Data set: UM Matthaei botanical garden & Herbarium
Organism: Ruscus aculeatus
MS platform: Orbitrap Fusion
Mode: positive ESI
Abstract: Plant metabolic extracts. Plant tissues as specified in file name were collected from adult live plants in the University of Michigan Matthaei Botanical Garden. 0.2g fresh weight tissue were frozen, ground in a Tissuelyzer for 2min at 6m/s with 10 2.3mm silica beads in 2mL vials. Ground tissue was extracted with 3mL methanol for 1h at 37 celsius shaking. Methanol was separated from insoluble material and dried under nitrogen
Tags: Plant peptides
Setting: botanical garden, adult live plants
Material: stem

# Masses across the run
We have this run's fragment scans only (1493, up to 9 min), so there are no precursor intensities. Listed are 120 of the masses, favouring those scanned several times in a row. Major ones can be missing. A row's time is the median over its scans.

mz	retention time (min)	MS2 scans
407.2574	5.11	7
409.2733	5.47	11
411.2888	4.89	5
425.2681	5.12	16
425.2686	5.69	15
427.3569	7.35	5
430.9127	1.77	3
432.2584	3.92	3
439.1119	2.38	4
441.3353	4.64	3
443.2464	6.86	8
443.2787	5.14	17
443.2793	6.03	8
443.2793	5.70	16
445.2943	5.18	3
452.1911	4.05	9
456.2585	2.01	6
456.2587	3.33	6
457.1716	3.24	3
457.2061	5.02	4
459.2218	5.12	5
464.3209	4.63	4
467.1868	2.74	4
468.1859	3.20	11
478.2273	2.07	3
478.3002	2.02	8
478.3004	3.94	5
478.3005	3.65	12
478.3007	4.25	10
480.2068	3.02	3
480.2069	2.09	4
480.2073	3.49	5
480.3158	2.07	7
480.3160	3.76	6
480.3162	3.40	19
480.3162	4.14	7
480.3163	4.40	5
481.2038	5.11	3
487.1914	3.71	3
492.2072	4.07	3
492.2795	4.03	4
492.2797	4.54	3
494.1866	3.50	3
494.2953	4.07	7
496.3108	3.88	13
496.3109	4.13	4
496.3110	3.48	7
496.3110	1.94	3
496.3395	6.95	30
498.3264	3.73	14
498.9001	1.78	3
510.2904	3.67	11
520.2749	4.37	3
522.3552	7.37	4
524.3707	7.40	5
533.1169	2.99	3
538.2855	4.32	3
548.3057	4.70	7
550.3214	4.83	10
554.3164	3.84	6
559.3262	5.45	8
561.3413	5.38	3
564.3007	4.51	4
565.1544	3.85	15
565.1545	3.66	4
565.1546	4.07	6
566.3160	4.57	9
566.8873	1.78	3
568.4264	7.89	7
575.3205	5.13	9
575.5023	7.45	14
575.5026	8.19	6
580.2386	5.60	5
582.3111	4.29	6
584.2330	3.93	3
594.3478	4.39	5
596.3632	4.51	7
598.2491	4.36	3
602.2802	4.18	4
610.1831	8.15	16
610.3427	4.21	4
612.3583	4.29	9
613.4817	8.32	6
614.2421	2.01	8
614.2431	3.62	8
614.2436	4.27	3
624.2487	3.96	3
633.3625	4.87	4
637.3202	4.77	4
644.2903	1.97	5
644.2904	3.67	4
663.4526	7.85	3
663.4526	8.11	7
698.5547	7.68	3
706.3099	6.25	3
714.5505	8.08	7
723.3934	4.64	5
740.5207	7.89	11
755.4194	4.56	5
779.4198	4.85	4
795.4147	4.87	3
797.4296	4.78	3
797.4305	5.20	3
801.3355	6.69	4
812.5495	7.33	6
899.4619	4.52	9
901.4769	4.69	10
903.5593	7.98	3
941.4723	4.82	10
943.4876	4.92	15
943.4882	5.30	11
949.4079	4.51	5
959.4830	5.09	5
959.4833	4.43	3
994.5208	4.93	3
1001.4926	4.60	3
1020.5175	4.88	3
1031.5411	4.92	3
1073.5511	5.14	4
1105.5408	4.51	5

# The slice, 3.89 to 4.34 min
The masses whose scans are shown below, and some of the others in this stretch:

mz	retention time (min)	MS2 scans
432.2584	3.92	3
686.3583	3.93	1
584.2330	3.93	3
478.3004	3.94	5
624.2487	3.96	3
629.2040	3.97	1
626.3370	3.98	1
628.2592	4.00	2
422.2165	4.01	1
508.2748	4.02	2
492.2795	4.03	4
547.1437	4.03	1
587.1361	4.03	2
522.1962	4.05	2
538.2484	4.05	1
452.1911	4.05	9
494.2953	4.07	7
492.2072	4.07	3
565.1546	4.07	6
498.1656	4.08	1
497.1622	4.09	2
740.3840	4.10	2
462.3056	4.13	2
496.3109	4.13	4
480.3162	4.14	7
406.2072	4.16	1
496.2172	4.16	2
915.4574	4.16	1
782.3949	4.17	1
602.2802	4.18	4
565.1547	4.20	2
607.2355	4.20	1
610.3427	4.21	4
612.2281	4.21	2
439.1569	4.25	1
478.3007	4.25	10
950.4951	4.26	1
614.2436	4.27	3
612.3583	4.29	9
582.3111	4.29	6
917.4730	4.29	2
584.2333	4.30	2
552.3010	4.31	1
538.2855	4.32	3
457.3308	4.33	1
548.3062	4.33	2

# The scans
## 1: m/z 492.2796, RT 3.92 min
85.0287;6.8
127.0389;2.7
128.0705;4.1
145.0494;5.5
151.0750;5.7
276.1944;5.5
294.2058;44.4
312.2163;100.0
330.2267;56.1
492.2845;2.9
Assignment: Ion formula C23H42NO10+; adduct and structure open. Confidence 0.99.
Fragment ions:
  85.0287 C4H5O2+
  128.0705 C6H10NO2+
  145.0494 C6H9O4+
  151.0750 C9H11O2+
  294.2058 C17H28NO3+
  312.2163 C17H30NO4+
  330.2267 C17H32NO5+
  492.2845 C23H42NO10+ (precursor)

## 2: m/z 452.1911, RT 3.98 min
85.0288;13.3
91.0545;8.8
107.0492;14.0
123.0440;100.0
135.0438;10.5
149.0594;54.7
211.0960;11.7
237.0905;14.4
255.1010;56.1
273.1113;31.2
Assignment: Ion C22H30NO9+, likely [M+NH4]+ of C22H26O9; structure open. Confidence 0.99.
Fragment ions:
  85.0288 C4H5O2+
  91.0545 C7H7+
  107.0492 C7H7O+
  123.0440 C7H7O2+
  135.0438 C8H7O2+
  149.0594 C9H9O2+
  211.0960 C11H15O4+
  237.0905 C16H13O2+
  255.1010 C16H15O3+
  273.1113 C16H17O4+

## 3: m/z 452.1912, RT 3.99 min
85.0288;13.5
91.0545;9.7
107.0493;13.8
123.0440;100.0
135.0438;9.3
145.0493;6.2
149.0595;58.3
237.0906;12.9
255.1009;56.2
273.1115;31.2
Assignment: Ion C22H30NO9+, likely [M+NH4]+ of C22H26O9; structure open. Confidence 0.99.
Fragment ions:
  85.0288 C4H5O2+
  91.0545 C7H7+
  107.0493 C7H7O+
  123.0440 C7H7O2+
  135.0438 C8H7O2+
  145.0493 C6H9O4+
  149.0595 C9H9O2+
  237.0906 C16H13O2+
  255.1009 C16H15O3+
  273.1115 C16H17O4+

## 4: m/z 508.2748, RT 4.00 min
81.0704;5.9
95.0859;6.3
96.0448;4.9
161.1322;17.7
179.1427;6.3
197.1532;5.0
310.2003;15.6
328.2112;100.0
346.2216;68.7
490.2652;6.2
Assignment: Ion formula C23H42NO11+; adduct and structure open. Confidence 0.98.
Fragment ions:
  81.0704 C6H9+
  95.0859 C7H11+
  96.0448 C5H6NO+
  161.1322 C12H17+
  179.1427 C12H19O+
  197.1532 C12H21O2+
  310.2003 C17H28NO4+
  328.2112 C17H30NO5+
  346.2216 C17H32NO6+
  490.2652 C23H40NO10+ loss of H2O

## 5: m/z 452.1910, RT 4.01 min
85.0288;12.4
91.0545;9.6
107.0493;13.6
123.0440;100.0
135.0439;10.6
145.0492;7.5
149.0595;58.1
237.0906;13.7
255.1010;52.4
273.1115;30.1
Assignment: Ion C22H30NO9+, likely [M+NH4]+ of C22H26O9; structure open. Confidence 0.99.
Fragment ions:
  85.0288 C4H5O2+
  91.0545 C7H7+
  107.0493 C7H7O+
  123.0440 C7H7O2+
  135.0439 C8H7O2+
  145.0492 C6H9O4+
  149.0595 C9H9O2+
  237.0906 C16H13O2+
  255.1010 C16H15O3+
  273.1115 C16H17O4+

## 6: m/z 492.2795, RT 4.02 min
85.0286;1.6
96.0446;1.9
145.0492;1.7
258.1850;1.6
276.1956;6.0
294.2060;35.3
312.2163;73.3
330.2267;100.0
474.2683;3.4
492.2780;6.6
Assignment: Ion formula C23H42NO10+; adduct and structure open. Confidence 0.99.
Fragment ions:
  294.2060 C17H28NO3+
  312.2163 C17H30NO4+
  330.2267 C17H32NO5+
  492.2780 C23H42NO10+ (precursor)

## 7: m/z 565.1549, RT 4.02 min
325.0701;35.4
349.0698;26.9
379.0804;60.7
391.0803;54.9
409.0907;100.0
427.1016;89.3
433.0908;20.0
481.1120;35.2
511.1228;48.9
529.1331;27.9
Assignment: C26H28O14, seen as [M+H]+. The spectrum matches Isoschaftoside, O=c1cc(-c2ccc(O)cc2)oc2c(C3OC(CO)C(O)C(O)C3O)c(O)c(C3OCC(O)C(O)C3O)c(O)c12 (MSI level 2). The isomer Schaftoside (O=c1cc(-c2ccc(O)cc2)oc2c(C3OCC(O)C(O)C3O)c(O)c(C3OC(CO)C(O)C(O)C3O)c(O)c12) fits about as well.
Fragment ions:
  325.0701 C18H13O6+
  427.1016 C22H19O9+
  433.0908 C24H17O8+
  481.1120 C25H21O10+
  511.1228 C26H23O11+ loss of 3 H2O
  529.1331 C26H25O12+ loss of 2 H2O

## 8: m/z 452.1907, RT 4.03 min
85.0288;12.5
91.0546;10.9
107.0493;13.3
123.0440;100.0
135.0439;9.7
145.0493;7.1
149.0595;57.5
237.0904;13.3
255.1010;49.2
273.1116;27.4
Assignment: Ion C22H30NO9+, likely [M+NH4]+ of C22H26O9; structure open. Confidence 0.99.
Fragment ions:
  85.0288 C4H5O2+
  91.0546 C7H7+
  107.0493 C7H7O+
  123.0440 C7H7O2+
  135.0439 C8H7O2+
  145.0493 C6H9O4+
  149.0595 C9H9O2+
  237.0904 C16H13O2+
  255.1010 C16H15O3+
  273.1116 C16H17O4+

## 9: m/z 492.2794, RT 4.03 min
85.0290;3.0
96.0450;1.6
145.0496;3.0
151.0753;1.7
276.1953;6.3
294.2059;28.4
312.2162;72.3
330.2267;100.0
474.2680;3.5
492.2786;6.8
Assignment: Ion formula C23H42NO10+; adduct and structure open. Confidence 0.99.
Fragment ions:
  294.2059 C17H28NO3+
  312.2162 C17H30NO4+
  330.2267 C17H32NO5+
  492.2786 C23H42NO10+ (precursor)

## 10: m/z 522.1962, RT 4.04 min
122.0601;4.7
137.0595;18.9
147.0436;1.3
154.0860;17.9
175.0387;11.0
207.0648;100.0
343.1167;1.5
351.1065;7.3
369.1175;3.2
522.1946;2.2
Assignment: Ion C25H32NO11+, likely [M+H]+ of C25H31NO11; structure open. Confidence 0.99.
Structure candidates for C25H31NO11 [M+H]+, most likely first:
  0.13 COc1cc(C=CC(=O)OCC2OC(Oc3cc(CCN)ccc3O)C(O)C(O)C2O)cc(OC)c1O (in silico)
  0.87 something else
Fragment ions:
  122.0601 C7H8NO+
  137.0595 C8H9O2+
  154.0860 C8H12NO2+
  175.0387 C10H7O3+
  207.0648 C11H11O4+
  351.1065 C17H19O8+
  522.1946 C25H32NO11+ (precursor)

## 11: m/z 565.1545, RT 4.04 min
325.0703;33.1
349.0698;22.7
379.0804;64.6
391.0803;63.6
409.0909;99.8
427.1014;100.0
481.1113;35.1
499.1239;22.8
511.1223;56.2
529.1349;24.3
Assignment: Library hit: Isoschaftoside; C26H28O14; [M+H]+; O=c1cc(-c2ccc(O)cc2)oc2c(C3OC(CO)C(O)C(O)C3O)c(O)c(C3OCC(O)C(O)C3O)c(O)c12. Could also be Schaftoside (O=c1cc(-c2ccc(O)cc2)oc2c(C3OCC(O)C(O)C3O)c(O)c(C3OC(CO)C(O)C(O)C3O)c(O)c12).
Fragment ions:
  325.0703 C18H13O6+
  427.1014 C22H19O9+
  481.1113 C25H21O10+
  499.1239 C25H23O11+
  511.1223 C26H23O11+ loss of 3 H2O
  529.1349 C26H25O12+ loss of 2 H2O

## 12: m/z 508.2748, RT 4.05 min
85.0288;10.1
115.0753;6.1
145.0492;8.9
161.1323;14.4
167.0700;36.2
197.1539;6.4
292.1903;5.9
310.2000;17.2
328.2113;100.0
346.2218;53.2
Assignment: Ion formula C23H42NO11+; adduct and structure open. Confidence 0.98.
Fragment ions:
  85.0288 C4H5O2+
  115.0753 C6H11O2+
  145.0492 C6H9O4+
  161.1323 C12H17+
  167.0700 C9H11O3+
  197.1539 C12H21O2+
  310.2000 C17H28NO4+
  328.2113 C17H30NO5+
  346.2218 C17H32NO6+

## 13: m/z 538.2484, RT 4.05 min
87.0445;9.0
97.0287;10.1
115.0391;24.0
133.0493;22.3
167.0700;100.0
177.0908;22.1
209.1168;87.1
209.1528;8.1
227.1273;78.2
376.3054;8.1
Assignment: Ion C23H40NO13+, likely [M+NH4]+ of C23H36O13; structure open. Confidence 0.79.
Fragment ions:
  87.0445 C4H7O2+
  97.0287 C5H5O2+
  115.0391 C5H7O3+
  133.0493 C5H9O4+
  167.0700 C9H11O3+
  177.0908 C11H13O2+
  209.1168 C12H17O3+
  209.1528 C13H21O2+
  227.1273 C12H19O4+

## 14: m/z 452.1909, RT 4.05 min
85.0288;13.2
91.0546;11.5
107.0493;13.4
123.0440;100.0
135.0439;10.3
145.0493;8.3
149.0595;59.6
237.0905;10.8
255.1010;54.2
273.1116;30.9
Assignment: Ion C22H30NO9+, likely [M+NH4]+ of C22H26O9; structure open. Confidence 0.99.
Fragment ions:
  85.0288 C4H5O2+
  91.0546 C7H7+
  107.0493 C7H7O+
  123.0440 C7H7O2+
  135.0439 C8H7O2+
  145.0493 C6H9O4+
  149.0595 C9H9O2+
  237.0905 C16H13O2+
  255.1010 C16H15O3+
  273.1116 C16H17O4+

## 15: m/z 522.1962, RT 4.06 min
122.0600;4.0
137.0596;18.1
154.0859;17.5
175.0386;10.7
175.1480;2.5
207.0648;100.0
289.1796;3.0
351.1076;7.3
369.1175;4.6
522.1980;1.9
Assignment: Ion C25H32NO11+, likely [M+H]+ of C25H31NO11; structure open. Confidence 0.98.
Structure candidates for C25H31NO11 [M+H]+, most likely first:
  0.13 COc1cc(C=CC(=O)OCC2OC(Oc3cc(CCN)ccc3O)C(O)C(O)C2O)cc(OC)c1O (in silico)
  0.87 something else
Fragment ions:
  137.0596 C8H9O2+
  154.0859 C8H12NO2+
  175.0386 C10H7O3+
  207.0648 C11H11O4+
  351.1076 C17H19O8+
  369.1175 C17H21O9+
  522.1980 C25H32NO11+ (precursor)

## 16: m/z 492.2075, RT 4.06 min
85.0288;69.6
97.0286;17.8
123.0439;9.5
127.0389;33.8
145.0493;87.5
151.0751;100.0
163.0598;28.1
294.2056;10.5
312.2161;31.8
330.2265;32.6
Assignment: Ion formula C21H34NO12+; adduct and structure open. Confidence 1.00. Likely class: Organooxygen compounds.
Fragment ions:
  85.0288 C4H5O2+
  97.0286 C5H5O2+
  123.0439 C7H7O2+
  145.0493 C6H9O4+
  151.0751 C9H11O2+
  163.0598 C6H11O5+
  294.2056 C17H28NO3+
  312.2161 C17H30NO4+
  330.2265 C17H32NO5+

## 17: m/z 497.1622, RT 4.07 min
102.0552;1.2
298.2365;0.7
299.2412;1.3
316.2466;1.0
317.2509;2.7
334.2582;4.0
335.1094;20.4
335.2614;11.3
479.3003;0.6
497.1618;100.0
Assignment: Ion C21H30NaO12+, likely [M+Na]+ of C21H30O12; structure open. Confidence 0.89.
Fragment ions:
  335.1094 C15H20NaO7+
  497.1618 C21H30NaO12+ (precursor)

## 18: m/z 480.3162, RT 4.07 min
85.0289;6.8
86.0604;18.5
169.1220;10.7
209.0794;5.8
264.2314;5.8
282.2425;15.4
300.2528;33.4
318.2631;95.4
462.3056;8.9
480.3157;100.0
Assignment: Ion formula C23H46NO9+; adduct and structure open. Confidence 0.97. Likely class: Fatty Acyls.
Fragment ions:
  85.0289 C4H5O2+
  86.0604 C4H8NO+
  169.1220 C10H17O2+
  282.2425 C17H32NO2+
  300.2528 C17H34NO3+
  318.2631 C17H36NO4+
  462.3056 C23H44NO8+ loss of H2O
  480.3157 C23H46NO9+ (precursor)

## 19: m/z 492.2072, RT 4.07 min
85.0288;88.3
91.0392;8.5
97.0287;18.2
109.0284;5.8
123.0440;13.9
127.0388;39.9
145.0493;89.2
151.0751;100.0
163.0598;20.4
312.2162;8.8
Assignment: Elutes with scan 17, and the two masses fit one molecule, C21H30O12, as [M+Na]+ there and [M+NH4]+ here. [M+NH4]+ of C21H30O12; probably C=CCc1ccc(OC2OC(COC3OC(CO)C(O)C(O)C3O)C(O)C(O)C2O)c(O)c1 or a near isomer. Confidence 0.82.
Fragment ions:
  85.0288 C4H5O2+
  91.0392 C3H7O3+
  97.0287 C5H5O2+
  109.0284 C6H5O2+
  123.0440 C7H7O2+
  145.0493 C6H9O4+
  151.0751 C9H11O2+
  163.0598 C6H11O5+
  312.2162 C17H30NO4+

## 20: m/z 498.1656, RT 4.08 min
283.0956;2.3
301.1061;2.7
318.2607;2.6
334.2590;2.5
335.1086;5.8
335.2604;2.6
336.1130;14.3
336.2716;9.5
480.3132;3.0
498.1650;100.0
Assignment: Ion formula C21H30NaO12+; adduct and structure open. What was isolated is the M+1 isotope of that ion.

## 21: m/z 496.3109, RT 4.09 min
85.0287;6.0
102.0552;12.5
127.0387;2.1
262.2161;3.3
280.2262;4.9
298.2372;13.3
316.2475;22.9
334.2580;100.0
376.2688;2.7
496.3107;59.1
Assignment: Ion formula C23H46NO10+; adduct and structure open. Confidence 1.00.
Fragment ions:
  85.0287 C4H5O2+
  102.0552 C4H8NO2+
  298.2372 C17H32NO3+
  316.2475 C17H34NO4+
  334.2580 C17H36NO5+
  496.3107 C23H46NO10+ (precursor)

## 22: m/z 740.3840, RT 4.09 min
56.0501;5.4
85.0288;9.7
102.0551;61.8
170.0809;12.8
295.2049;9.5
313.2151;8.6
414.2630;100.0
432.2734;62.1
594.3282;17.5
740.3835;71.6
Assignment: Ion C37H58NO14+, likely [M+H]+ of C37H57NO14; structure open. Confidence 0.74.
Fragment ions:
  56.0501 C3H6N+
  85.0288 C4H5O2+
  102.0551 C4H8NO2+
  170.0809 C8H12NO3+
  295.2049 C21H27O+
  313.2151 C21H29O2+
  414.2630 C25H36NO4+
  432.2734 C25H38NO5+
  594.3282 C31H48NO10+
  740.3835 C37H58NO14+ (precursor)

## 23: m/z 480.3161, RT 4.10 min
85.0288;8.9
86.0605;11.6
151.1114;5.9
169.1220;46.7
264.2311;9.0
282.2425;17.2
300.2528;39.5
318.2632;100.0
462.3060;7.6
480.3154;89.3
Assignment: Ion formula C23H46NO9+; adduct and structure open. Confidence 0.97.
Fragment ions:
  85.0288 C4H5O2+
  86.0605 C4H8NO+
  151.1114 C10H15O+
  169.1220 C10H17O2+
  282.2425 C17H32NO2+
  300.2528 C17H34NO3+
  318.2632 C17H36NO4+
  462.3060 C23H44NO8+ loss of H2O
  480.3154 C23H46NO9+ (precursor)

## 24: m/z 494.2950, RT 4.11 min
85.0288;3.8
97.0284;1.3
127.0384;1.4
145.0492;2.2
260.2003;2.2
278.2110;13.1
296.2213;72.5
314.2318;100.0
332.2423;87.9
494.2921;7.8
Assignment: Ion formula C23H44NO10+; adduct and structure open. Confidence 0.97. Likely class: Fatty Acyls.
Fragment ions:
  296.2213 C17H30NO3+
  314.2318 C17H32NO4+
  332.2423 C17H34NO5+
  494.2921 C23H44NO10+ (precursor)

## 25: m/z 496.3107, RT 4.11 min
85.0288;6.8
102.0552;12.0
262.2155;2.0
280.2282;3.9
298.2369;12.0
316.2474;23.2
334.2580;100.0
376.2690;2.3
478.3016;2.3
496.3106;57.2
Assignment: Ion C23H46NO10+, likely [M+H]+ of C23H45NO10; structure open. Confidence 0.99.
Fragment ions:
  85.0288 C4H5O2+
  102.0552 C4H8NO2+
  298.2369 C17H32NO3+
  316.2474 C17H34NO4+
  334.2580 C17H36NO5+
  496.3106 C23H46NO10+ (precursor)

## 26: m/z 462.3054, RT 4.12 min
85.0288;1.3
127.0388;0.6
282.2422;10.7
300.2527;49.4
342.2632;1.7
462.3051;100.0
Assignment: Best ion formula, uncertain: C23H44NO8+. Confidence 0.81.
Fragment ions:
  282.2422 C17H32NO2+
  300.2527 C17H34NO3+
  462.3051 C23H44NO8+ (precursor)

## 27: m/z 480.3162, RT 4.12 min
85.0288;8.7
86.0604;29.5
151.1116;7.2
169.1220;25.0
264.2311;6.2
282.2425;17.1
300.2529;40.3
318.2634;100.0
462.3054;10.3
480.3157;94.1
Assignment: Ion formula C23H46NO9+; adduct and structure open. Confidence 0.97. Likely class: Fatty Acyls.
Fragment ions:
  85.0288 C4H5O2+
  86.0604 C4H8NO+
  151.1116 C10H15O+
  169.1220 C10H17O2+
  282.2425 C17H32NO2+
  300.2529 C17H34NO3+
  318.2634 C17H36NO4+
  462.3054 C23H44NO8+ loss of H2O
  480.3157 C23H46NO9+ (precursor)

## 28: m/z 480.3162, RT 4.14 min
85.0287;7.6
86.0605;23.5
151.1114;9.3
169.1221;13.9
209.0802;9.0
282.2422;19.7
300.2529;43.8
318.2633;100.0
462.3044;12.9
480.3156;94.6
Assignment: Ion formula C23H46NO9+; adduct and structure open. Confidence 0.97.
Fragment ions:
  85.0287 C4H5O2+
  86.0605 C4H8NO+
  151.1114 C10H15O+
  169.1221 C10H17O2+
  209.0802 C11H13O4+
  282.2422 C17H32NO2+
  300.2529 C17H34NO3+
  318.2633 C17H36NO4+
  462.3044 C23H44NO8+ loss of H2O
  480.3156 C23H46NO9+ (precursor)

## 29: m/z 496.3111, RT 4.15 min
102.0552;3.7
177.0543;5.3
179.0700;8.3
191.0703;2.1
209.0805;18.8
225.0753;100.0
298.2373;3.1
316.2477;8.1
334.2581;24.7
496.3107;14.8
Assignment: Ion C23H46NO10+, likely [M+H]+ of C23H45NO10; structure open. Confidence 0.94.
Fragment ions:
  177.0543 C10H9O3+
  179.0700 C10H11O3+
  209.0805 C11H13O4+
  225.0753 C11H13O5+
  316.2477 C17H34NO4+
  334.2581 C17H36NO5+
  496.3107 C23H46NO10+ (precursor)

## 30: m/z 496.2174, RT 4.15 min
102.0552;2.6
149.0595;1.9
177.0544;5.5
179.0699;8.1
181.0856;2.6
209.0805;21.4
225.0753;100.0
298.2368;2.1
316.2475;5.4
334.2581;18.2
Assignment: Ion C24H34NO10+, likely [M+NH4]+ of C24H30O10; structure open. Confidence 0.90.
Fragment ions:
  177.0544 C10H9O3+
  179.0699 C10H11O3+
  209.0805 C11H13O4+
  225.0753 C11H13O5+

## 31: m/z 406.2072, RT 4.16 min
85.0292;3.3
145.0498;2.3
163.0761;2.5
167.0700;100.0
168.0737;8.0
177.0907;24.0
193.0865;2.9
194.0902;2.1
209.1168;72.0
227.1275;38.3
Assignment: Ion C18H32NO9+, likely [M+NH4]+ of C18H28O9; structure open. Confidence 0.99.
Fragment ions:
  167.0700 C9H11O3+
  177.0907 C11H13O2+
  209.1168 C12H17O3+
  227.1275 C12H19O4+

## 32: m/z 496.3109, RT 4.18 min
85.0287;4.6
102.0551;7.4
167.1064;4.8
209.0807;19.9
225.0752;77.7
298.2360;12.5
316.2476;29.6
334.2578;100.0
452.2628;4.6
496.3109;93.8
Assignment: Ion C23H46NO10+, likely [M+H]+ of C23H45NO10; structure open. Confidence 0.98.
Fragment ions:
  85.0287 C4H5O2+
  102.0551 C4H8NO2+
  167.1064 C10H15O2+
  209.0807 C11H13O4+
  225.0752 C11H13O5+
  316.2476 C17H34NO4+
  334.2578 C17H36NO5+
  496.3109 C23H46NO10+ (precursor)

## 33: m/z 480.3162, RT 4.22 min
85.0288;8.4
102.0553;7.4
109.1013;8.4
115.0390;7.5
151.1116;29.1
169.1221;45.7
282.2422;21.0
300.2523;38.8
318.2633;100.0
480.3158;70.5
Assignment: Ion formula C23H46NO9+; adduct and structure open. Confidence 0.97. Likely class: Fatty Acyls.
Fragment ions:
  85.0288 C4H5O2+
  102.0553 C4H8NO2+
  109.1013 C8H13+
  115.0390 C5H7O3+
  151.1116 C10H15O+
  169.1221 C10H17O2+
  282.2422 C17H32NO2+
  300.2523 C17H34NO3+
  318.2633 C17H36NO4+
  480.3158 C23H46NO9+ (precursor)

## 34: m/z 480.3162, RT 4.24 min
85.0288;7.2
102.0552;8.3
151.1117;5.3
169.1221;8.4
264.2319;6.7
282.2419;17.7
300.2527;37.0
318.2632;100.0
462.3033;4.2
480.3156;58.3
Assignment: Ion formula C23H46NO9+; adduct and structure open. Confidence 0.97.
Fragment ions:
  85.0288 C4H5O2+
  102.0552 C4H8NO2+
  151.1117 C10H15O+
  169.1221 C10H17O2+
  282.2419 C17H32NO2+
  300.2527 C17H34NO3+
  318.2632 C17H36NO4+
  480.3156 C23H46NO9+ (precursor)

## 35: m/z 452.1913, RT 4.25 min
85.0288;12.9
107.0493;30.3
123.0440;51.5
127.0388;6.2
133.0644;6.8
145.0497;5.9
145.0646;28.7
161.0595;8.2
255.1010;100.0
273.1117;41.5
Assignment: Ion C22H30NO9+, likely [M+NH4]+ of C22H26O9; structure open. Confidence 0.98.
Fragment ions:
  85.0288 C4H5O2+
  107.0493 C7H7O+
  123.0440 C7H7O2+
  133.0644 C9H9O+
  145.0497 C6H9O4+
  145.0646 C10H9O+
  161.0595 C10H9O2+
  255.1010 C16H15O3+
  273.1117 C16H17O4+

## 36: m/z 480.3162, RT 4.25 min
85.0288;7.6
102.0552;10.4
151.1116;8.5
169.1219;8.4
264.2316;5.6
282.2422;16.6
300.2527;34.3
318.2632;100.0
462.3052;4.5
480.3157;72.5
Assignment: Ion formula C23H46NO9+; adduct and structure open. Confidence 0.97.
Fragment ions:
  85.0288 C4H5O2+
  102.0552 C4H8NO2+
  151.1116 C10H15O+
  169.1219 C10H17O2+
  282.2422 C17H32NO2+
  300.2527 C17H34NO3+
  318.2632 C17H36NO4+
  462.3052 C23H44NO8+ loss of H2O
  480.3157 C23H46NO9+ (precursor)

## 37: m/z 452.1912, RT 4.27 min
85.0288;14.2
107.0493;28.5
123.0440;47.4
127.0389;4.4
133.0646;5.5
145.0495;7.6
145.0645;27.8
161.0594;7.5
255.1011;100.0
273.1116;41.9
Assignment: Ion C22H30NO9+, likely [M+NH4]+ of C22H26O9; structure open. Confidence 0.98.
Fragment ions:
  85.0288 C4H5O2+
  107.0493 C7H7O+
  123.0440 C7H7O2+
  133.0646 C9H9O+
  145.0495 C6H9O4+
  145.0645 C10H9O+
  161.0594 C10H9O2+
  255.1011 C16H15O3+
  273.1116 C16H17O4+

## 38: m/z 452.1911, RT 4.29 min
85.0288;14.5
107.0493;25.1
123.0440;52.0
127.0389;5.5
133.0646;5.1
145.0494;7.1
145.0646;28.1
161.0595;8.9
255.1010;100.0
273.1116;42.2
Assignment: Ion C22H30NO9+, likely [M+NH4]+ of C22H26O9; structure open. Confidence 0.98.
Fragment ions:
  85.0288 C4H5O2+
  107.0493 C7H7O+
  123.0440 C7H7O2+
  133.0646 C9H9O+
  145.0494 C6H9O4+
  145.0646 C10H9O+
  161.0595 C10H9O2+
  255.1010 C16H15O3+
  273.1116 C16H17O4+

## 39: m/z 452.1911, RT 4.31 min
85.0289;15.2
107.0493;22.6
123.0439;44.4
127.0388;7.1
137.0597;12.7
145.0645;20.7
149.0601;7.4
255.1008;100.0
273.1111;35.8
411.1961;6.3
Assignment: Ion C22H30NO9+, likely [M+NH4]+ of C22H26O9; structure open. Confidence 0.98.
Fragment ions:
  85.0289 C4H5O2+
  107.0493 C7H7O+
  123.0439 C7H7O2+
  137.0597 C8H9O2+
  145.0645 C10H9O+
  149.0601 C9H9O2+
  255.1008 C16H15O3+
  273.1111 C16H17O4+

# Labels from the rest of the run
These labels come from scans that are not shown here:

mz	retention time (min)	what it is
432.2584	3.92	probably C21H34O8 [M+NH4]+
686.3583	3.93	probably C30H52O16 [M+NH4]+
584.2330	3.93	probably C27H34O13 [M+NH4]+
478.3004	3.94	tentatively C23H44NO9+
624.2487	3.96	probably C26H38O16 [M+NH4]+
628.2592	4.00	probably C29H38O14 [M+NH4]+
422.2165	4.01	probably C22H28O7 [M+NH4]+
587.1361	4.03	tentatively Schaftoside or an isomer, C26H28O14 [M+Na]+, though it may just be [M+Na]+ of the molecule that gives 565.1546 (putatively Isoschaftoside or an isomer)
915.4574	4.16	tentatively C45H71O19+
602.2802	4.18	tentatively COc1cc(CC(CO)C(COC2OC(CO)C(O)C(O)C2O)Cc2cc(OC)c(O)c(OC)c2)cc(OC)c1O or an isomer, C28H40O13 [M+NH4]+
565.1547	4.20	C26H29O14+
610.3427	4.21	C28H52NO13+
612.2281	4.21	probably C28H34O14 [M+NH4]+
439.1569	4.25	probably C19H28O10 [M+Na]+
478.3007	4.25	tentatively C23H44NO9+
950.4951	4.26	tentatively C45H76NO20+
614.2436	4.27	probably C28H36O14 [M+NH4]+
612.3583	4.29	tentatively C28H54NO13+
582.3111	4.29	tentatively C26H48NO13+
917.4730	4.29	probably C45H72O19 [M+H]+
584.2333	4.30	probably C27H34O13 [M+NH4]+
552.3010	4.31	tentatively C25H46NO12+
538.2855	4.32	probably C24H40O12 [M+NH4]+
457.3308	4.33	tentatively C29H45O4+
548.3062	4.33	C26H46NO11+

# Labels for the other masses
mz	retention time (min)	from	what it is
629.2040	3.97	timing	probably [M+Na]+ of the molecule that gives 624.2487 (C26H38O16)
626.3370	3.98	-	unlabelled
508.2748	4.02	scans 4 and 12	C23H42NO11+
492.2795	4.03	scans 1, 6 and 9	C23H42NO10+
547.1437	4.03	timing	probably [M+H-H2O]+ of the molecule that gives 565.1546 (putatively Isoschaftoside or an isomer)
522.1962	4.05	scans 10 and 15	probably C25H31NO11 [M+H]+
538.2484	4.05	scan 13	probably C23H36O13 [M+NH4]+
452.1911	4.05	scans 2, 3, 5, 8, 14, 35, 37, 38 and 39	probably C22H26O9 [M+NH4]+
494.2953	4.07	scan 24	C23H44NO10+
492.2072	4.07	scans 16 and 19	likely C=CCc1ccc(OC2OC(COC3OC(CO)C(O)C(O)C3O)C(O)C(O)C2O)c(O)c1 or an isomer, C21H30O12 [M+NH4]+
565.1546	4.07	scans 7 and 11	putatively Isoschaftoside or an isomer, C26H28O14 [M+H]+
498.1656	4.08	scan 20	perhaps an isotope peak of C21H30NaO12+
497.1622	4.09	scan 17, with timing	probably [M+Na]+ of the molecule that gives 492.2072 (C21H30O12)
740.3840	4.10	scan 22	probably C37H57NO14 [M+H]+
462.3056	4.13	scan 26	tentatively C23H44NO8+
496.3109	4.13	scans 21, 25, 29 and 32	probably C23H45NO10 [M+H]+
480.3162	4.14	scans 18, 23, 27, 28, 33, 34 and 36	C23H46NO9+
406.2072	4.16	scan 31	probably C18H28O9 [M+NH4]+
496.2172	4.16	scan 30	probably C24H30O10 [M+NH4]+
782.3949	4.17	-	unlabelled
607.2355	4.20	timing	probably [M+Na]+ of the molecule that gives 602.2802 (C28H40O13)

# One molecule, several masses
- At 3.96 min, 2 masses probably come from one molecule, C26H38O16: 624.2487 [M+NH4]+ and 629.2040 [M+Na]+.
- At 4.07 min, 2 masses probably come from one molecule, likely C=CCc1ccc(OC2OC(COC3OC(CO)C(O)C(O)C3O)C(O)C(O)C2O)c(O)c1 or an isomer (C21H30O12): 492.2072 [M+NH4]+ and 497.1622 [M+Na]+.
- At 4.07 min, 2 masses probably come from one molecule, putatively Isoschaftoside or an isomer (C26H28O14): 565.1546 [M+H]+ and 547.1437 [M+H-H2O]+.
- At 4.18 min, 2 masses probably come from one molecule, tentatively COc1cc(CC(CO)C(COC2OC(CO)C(O)C(O)C2O)Cc2cc(OC)c(O)c(OC)c2)cc(OC)c1O or an isomer (C28H40O13): 602.2802 [M+NH4]+ and 607.2355 [M+Na]+.